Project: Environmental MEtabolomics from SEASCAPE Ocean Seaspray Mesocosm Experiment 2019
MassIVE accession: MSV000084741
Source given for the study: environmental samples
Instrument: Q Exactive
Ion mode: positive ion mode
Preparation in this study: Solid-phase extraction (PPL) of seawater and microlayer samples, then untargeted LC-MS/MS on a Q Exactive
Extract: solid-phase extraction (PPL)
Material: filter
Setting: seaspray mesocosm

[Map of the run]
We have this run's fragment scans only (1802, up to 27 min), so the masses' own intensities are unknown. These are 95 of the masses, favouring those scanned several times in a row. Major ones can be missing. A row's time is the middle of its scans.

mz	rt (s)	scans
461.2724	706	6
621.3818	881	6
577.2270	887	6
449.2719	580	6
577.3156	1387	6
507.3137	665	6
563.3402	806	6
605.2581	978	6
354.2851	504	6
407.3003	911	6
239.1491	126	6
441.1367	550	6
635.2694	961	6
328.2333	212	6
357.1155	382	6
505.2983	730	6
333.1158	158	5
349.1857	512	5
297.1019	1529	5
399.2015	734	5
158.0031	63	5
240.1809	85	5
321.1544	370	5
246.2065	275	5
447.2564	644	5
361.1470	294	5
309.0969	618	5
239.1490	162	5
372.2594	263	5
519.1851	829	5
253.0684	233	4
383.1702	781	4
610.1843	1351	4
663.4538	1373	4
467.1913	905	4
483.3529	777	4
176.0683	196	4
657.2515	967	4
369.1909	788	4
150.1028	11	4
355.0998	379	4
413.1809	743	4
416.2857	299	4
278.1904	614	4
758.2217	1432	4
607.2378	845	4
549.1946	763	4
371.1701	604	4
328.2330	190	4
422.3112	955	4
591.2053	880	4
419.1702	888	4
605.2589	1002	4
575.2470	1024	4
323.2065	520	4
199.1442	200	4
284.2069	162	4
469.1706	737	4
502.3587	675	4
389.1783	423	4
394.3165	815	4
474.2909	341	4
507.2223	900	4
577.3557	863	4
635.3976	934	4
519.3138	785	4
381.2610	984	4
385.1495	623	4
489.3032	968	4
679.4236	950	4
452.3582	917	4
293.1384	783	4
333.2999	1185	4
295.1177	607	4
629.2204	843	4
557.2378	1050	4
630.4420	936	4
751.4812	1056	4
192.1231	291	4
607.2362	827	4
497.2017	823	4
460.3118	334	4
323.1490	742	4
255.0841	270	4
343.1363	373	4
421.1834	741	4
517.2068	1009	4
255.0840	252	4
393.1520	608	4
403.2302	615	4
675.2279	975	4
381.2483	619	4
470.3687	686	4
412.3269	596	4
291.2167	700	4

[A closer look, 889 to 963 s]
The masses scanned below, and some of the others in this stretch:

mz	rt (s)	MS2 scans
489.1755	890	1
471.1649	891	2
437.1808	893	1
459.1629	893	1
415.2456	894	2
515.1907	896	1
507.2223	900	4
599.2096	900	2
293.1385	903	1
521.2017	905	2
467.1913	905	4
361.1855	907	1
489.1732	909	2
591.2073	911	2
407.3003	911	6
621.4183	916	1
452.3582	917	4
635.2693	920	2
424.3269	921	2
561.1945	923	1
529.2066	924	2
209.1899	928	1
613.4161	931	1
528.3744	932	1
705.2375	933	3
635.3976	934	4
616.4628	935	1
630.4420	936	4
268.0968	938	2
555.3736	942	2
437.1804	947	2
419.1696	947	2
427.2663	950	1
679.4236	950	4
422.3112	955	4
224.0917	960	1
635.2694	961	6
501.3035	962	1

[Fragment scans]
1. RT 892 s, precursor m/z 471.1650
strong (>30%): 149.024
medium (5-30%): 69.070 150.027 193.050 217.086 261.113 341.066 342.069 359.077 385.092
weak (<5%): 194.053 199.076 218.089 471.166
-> Ion formula probably C25H27O9+. May be an in-source fragment.
Peaks:
471.166 C25H27O9+ precursor
385.092 C20H17O8+ (loss of C5H10O)
359.077 C18H15O8+ (loss of C7H12O)
341.066 C18H13O7+ (loss of C7H14O2)
261.113 C15H17O4+
217.086 C13H13O3+
199.076 C13H11O2+
193.050 C10H9O4+
149.024 C8H5O3+
69.070 C5H9+

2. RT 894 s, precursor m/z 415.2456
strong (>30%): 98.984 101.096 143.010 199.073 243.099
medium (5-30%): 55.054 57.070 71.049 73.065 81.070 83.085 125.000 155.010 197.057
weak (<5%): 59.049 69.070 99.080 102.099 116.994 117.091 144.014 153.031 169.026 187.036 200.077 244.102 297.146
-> C18H40O8P+; most likely C18H39O8P as [M+H]+. No structure assigned. Likely class: Organic phosphoric acids and derivatives.
Peaks:
297.146 C12H26O6P+ (loss of C6H14O2)
243.099 C8H20O6P+ (loss of C10H20O2)
199.073 C6H16O5P+
197.057 C6H14O5P+
187.036 C4H12O6P+
169.026 C4H10O5P+
155.010 C3H8O5P+
143.010 C2H8O5P+
125.000 C2H6O4P+
101.096 C6H13O+
98.984 H4O4P+
83.085 C6H11+
81.070 C6H9+
73.065 C4H9O+
71.049 C4H7O+
57.070 C4H9+
55.054 C4H7+

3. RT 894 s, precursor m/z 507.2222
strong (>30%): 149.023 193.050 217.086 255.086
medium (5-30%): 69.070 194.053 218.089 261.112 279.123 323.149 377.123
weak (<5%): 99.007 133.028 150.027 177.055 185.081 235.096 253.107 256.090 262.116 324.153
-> Ion formula probably C26H35O10+.
Peaks:
377.123 C19H21O8+ (loss of C7H14O2)
323.149 C17H23O6+ (loss of C9H12O4)
279.123 C15H19O5+
261.112 C15H17O4+
255.086 C12H15O6+
217.086 C13H13O3+
193.050 C10H9O4+
185.081 C9H13O4+
149.023 C8H5O3+
133.028 C8H5O2+
69.070 C5H9+

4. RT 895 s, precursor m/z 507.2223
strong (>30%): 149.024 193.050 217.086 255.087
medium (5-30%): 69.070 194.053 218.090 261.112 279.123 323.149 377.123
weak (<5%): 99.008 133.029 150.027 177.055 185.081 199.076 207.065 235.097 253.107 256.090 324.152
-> C26H35O10+; most likely C26H34O10 as [M+H]+. No structure assigned.
Peaks:
377.123 C19H21O8+ (loss of C7H14O2)
323.149 C17H23O6+ (loss of C9H12O4)
279.123 C15H19O5+
261.112 C15H17O4+
255.087 C12H15O6+
217.086 C13H13O3+
193.050 C10H9O4+
185.081 C9H13O4+
149.024 C8H5O3+
133.029 C8H5O2+
69.070 C5H9+

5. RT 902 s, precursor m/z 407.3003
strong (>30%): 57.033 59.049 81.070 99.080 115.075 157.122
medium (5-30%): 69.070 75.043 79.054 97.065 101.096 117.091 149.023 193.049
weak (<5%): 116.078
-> [M+H]+ of C21H42O7; best candidate, uncertain: C=CCOCC(C)OCC(C)OCC(C)OCC(C)OCC(C)OCC(C)O. Likely class: Organooxygen compounds.
Chance of each structure for C21H42O7 [M+H]+:
C=CCOCC(C)OCC(C)OCC(C)OCC(C)OCC(C)OCC(C)O (0.55)
not listed (0.45)
Peaks:
157.122 C9H17O2+
117.091 C6H13O2+
115.075 C6H11O2+
101.096 C6H13O+
99.080 C6H11O+
97.065 C6H9O+
81.070 C6H9+
79.054 C6H7+
75.043 C3H7O2+
69.070 C5H9+
59.049 C3H7O+
57.033 C3H5O+

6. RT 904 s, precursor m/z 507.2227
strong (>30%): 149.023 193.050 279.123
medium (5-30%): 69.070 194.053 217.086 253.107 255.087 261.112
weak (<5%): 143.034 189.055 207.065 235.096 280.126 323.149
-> Ion formula probably C26H35O10+.
Peaks:
279.123 C15H19O5+
261.112 C15H17O4+
255.087 C12H15O6+
253.107 C13H17O5+
217.086 C13H13O3+
207.065 C11H11O4+
193.050 C10H9O4+
149.023 C8H5O3+
143.034 C6H7O4+
69.070 C5H9+

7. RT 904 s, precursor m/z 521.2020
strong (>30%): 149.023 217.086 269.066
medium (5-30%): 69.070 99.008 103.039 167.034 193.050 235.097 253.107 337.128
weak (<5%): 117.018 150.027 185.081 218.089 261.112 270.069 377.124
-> Ion formula probably C26H33O11+.
Peaks:
337.128 C17H21O7+ (loss of C9H12O4)
269.066 C12H13O7+
253.107 C13H17O5+
235.097 C13H15O4+
217.086 C13H13O3+
193.050 C10H9O4+
185.081 C9H13O4+
167.034 C8H7O4+
149.023 C8H5O3+
103.039 C4H7O3+
99.008 C4H3O3+
69.070 C5H9+

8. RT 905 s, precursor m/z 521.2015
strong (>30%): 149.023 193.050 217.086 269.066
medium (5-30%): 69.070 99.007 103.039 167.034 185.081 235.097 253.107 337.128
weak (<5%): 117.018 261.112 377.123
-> Ion formula probably C26H33O11+.
Peaks:
337.128 C17H21O7+ (loss of C9H12O4)
269.066 C12H13O7+
253.107 C13H17O5+
235.097 C13H15O4+
217.086 C13H13O3+
193.050 C10H9O4+
185.081 C9H13O4+
167.034 C8H7O4+
149.023 C8H5O3+
103.039 C4H7O3+
99.007 C4H3O3+
69.070 C5H9+

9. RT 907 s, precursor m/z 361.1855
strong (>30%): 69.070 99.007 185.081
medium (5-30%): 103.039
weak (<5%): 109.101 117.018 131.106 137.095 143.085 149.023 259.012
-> Candidate ion formulas, none certain: C17H29O8+ 0.90. Top candidate: [M+H]+ of C17H28O8. Under C17H29O8+: fragments: 185.081 C9H13O4+, 149.023 C8H5O3+, 143.085 C11H11+, 117.018 C4H5O4+, 103.039 C4H7O3+, 99.007 C4H3O3+, 69.070 C5H9+.

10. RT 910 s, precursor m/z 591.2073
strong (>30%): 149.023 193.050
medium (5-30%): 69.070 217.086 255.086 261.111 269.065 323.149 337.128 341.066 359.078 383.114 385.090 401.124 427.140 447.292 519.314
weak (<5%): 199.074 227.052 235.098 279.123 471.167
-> C29H35O13+; most likely C29H34O13 as [M+H]+. No structure assigned.
Peaks:
427.140 C23H23O8+ (loss of C6H12O5)
401.124 C21H21O8+ (loss of C8H14O5)
341.066 C18H13O7+
337.128 C17H21O7+
323.149 C17H23O6+
269.065 C12H13O7+
261.111 C15H17O4+
255.086 C12H15O6+
217.086 C13H13O3+
193.050 C10H9O4+
149.023 C8H5O3+
69.070 C5H9+

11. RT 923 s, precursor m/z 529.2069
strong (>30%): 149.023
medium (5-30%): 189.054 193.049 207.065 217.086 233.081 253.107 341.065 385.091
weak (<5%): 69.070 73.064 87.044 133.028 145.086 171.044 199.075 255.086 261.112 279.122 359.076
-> Ion formula probably C28H33O10+.
Peaks:
385.091 C20H17O8+ (loss of C8H16O2)
341.065 C18H13O7+ (loss of C10H20O3)
279.122 C15H19O5+
261.112 C15H17O4+
253.107 C13H17O5+
233.081 C13H13O4+
217.086 C13H13O3+
207.065 C11H11O4+
199.075 C13H11O2+
193.049 C10H9O4+
189.054 C11H9O3+
171.044 C11H7O2+
149.023 C8H5O3+

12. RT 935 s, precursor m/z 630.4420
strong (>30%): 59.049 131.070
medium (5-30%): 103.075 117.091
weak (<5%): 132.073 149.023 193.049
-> C30H64NO12+; most likely C30H60O12 as [M+NH4]+. No structure assigned.
Chance of each structure for C30H60O12 [M+NH4]+:
CC(O)COC(C)COC(C)COC(C)COC(C)COC(C)COC(C)COC(C)COC(C)COC(C)C(=O)O (in silico) (0.11)
CC(O)COC(C)COC(C)COC(C)COC(C)COC(C)COC(C)COC(C)COC(C)COCCC(=O)O (0.04)
not listed (0.85)
Peaks:
131.070 C6H11O3+
117.091 C6H13O2+
103.075 C5H11O2+
59.049 C3H7O+

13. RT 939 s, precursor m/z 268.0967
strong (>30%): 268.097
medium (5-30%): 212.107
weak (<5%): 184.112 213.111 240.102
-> The ion is C16H14NO3+. Likely class: Coumarins and derivatives.
Peaks:
268.097 C16H14NO3+ precursor
240.102 C15H14NO2+ (loss of CO)
212.107 C14H14NO+ (loss of C2O2)
184.112 C13H14N+ (loss of C3O3)

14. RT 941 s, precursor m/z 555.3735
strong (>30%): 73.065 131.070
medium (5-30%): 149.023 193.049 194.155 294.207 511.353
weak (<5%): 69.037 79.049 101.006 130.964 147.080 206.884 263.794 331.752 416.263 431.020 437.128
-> Ion formula probably C27H55O11+. Another ion of the same compound would help confirm this.
Peaks:
193.049 C10H9O4+
149.023 C8H5O3+
147.080 C10H11O+
131.070 C6H11O3+
73.065 C4H9O+

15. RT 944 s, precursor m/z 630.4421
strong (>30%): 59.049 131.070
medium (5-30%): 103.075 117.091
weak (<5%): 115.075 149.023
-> C30H64NO12+; most likely C30H60O12 as [M+NH4]+. No structure assigned.
Chance of each structure for C30H60O12 [M+NH4]+:
CC(O)COC(C)COC(C)COC(C)COC(C)COC(C)COC(C)COC(C)COC(C)COC(C)C(=O)O (in silico) (0.11)
CC(O)COC(C)COC(C)COC(C)COC(C)COC(C)COC(C)COC(C)COC(C)COCCC(=O)O (0.04)
not listed (0.85)
Peaks:
131.070 C6H11O3+
117.091 C6H13O2+
115.075 C6H11O2+
103.075 C5H11O2+
59.049 C3H7O+

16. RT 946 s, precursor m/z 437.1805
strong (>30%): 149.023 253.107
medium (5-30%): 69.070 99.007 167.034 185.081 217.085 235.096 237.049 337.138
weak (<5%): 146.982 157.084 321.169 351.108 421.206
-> The ion is C22H29O9+.
Chance of each structure for C22H28O9 [M+H]+:
CC(C)(CO)COC(=O)c1ccc(C(=O)OCC(C)(C)COC(=O)C=CC(=O)O)cc1 (in silico) (0.13)
not listed (0.87)
Peaks:
253.107 C13H17O5+ (loss of C9H12O4)
235.096 C13H15O4+
217.085 C13H13O3+
185.081 C9H13O4+
167.034 C8H7O4+
149.023 C8H5O3+
99.007 C4H3O3+
69.070 C5H9+

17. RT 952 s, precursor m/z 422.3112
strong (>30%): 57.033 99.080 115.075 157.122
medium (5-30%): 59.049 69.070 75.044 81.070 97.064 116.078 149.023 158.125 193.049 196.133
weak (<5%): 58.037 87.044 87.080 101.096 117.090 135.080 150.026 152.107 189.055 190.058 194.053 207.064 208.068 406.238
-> C21H44NO7+; most likely C21H40O7 as [M+NH4]+. No structure assigned.
Peaks:
196.133 C11H18NO2+
157.122 C9H17O2+
149.023 C8H5O3+
115.075 C6H11O2+
99.080 C6H11O+
97.064 C6H9O+
81.070 C6H9+
75.044 C3H7O2+
69.070 C5H9+
59.049 C3H7O+
57.033 C3H5O+

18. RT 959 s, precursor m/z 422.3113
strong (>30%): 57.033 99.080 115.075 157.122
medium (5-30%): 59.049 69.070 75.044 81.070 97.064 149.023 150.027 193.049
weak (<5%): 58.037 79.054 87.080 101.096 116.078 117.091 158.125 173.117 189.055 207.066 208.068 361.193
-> C21H44NO7+; most likely C21H40O7 as [M+NH4]+. No structure assigned.
Peaks:
157.122 C9H17O2+
149.023 C8H5O3+
115.075 C6H11O2+
99.080 C6H11O+
97.064 C6H9O+
81.070 C6H9+
75.044 C3H7O2+
69.070 C5H9+
59.049 C3H7O+
57.033 C3H5O+

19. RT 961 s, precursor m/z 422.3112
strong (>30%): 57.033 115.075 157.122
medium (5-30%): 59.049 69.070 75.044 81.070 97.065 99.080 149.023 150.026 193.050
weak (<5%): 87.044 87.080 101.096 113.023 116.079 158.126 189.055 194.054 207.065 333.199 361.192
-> C21H44NO7+; most likely C21H40O7 as [M+NH4]+. No structure assigned.
Peaks:
157.122 C9H17O2+
149.023 C8H5O3+
115.075 C6H11O2+
99.080 C6H11O+
97.065 C6H9O+
81.070 C6H9+
75.044 C3H7O2+
69.070 C5H9+
59.049 C3H7O+
57.033 C3H5O+

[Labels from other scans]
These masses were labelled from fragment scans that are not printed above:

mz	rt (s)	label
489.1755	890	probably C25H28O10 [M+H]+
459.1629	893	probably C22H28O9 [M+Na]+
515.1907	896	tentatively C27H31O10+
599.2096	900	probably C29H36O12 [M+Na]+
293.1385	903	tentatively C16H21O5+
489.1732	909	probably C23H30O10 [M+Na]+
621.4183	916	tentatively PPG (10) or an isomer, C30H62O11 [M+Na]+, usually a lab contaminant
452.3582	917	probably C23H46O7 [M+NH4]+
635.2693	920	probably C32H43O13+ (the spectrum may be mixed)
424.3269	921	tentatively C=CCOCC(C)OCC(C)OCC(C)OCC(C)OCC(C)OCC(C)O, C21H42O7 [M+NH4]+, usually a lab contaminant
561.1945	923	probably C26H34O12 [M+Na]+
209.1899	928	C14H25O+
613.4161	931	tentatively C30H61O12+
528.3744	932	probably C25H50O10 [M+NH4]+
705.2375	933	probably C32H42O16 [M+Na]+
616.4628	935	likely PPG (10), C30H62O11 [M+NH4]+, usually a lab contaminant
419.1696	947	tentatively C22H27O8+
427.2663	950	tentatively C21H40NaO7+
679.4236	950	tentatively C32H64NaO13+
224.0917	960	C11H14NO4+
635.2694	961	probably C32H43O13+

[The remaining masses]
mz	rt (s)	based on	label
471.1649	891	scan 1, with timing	probably [M+H-H2O]+ of the molecule that gives 489.1755 (C25H28O10)
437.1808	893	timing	probably [M+H]+ of the molecule that gives 459.1629 (C22H28O9)
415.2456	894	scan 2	probably C18H39O8P [M+H]+
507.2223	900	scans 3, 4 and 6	probably C26H34O10 [M+H]+
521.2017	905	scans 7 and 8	tentatively C26H33O11+
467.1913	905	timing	probably [M+H]+ of the molecule that gives 489.1732 (C23H30O10)
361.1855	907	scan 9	no label
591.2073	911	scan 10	probably C29H34O13 [M+H]+
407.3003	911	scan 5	tentatively C=CCOCC(C)OCC(C)OCC(C)OCC(C)OCC(C)OCC(C)O, C21H42O7 [M+H]+, usually a lab contaminant
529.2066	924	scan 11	tentatively C28H33O10+
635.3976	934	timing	probably [M+Na]+ of the molecule that gives 630.4420 (C30H60O12)
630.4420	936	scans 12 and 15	probably C30H60O12 [M+NH4]+
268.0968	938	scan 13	C16H14NO3+
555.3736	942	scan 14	tentatively C27H55O11+
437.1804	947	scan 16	C22H29O9+
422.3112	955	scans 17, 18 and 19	probably C21H40O7 [M+NH4]+
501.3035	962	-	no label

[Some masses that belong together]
- At 890 s, 2 masses probably come from one molecule, C25H28O10: 489.1755 [M+H]+ and 471.1649 [M+H-H2O]+.
- At 893 s, 2 masses probably come from one molecule, C22H28O9: 459.1629 [M+Na]+ and 437.1808 [M+H]+.
- At 909 s, 2 masses probably come from one molecule, C23H30O10: 489.1732 [M+Na]+ and 467.1913 [M+H]+.
- At 936 s, 2 masses probably come from one molecule, C30H60O12: 630.4420 [M+NH4]+ and 635.3976 [M+Na]+.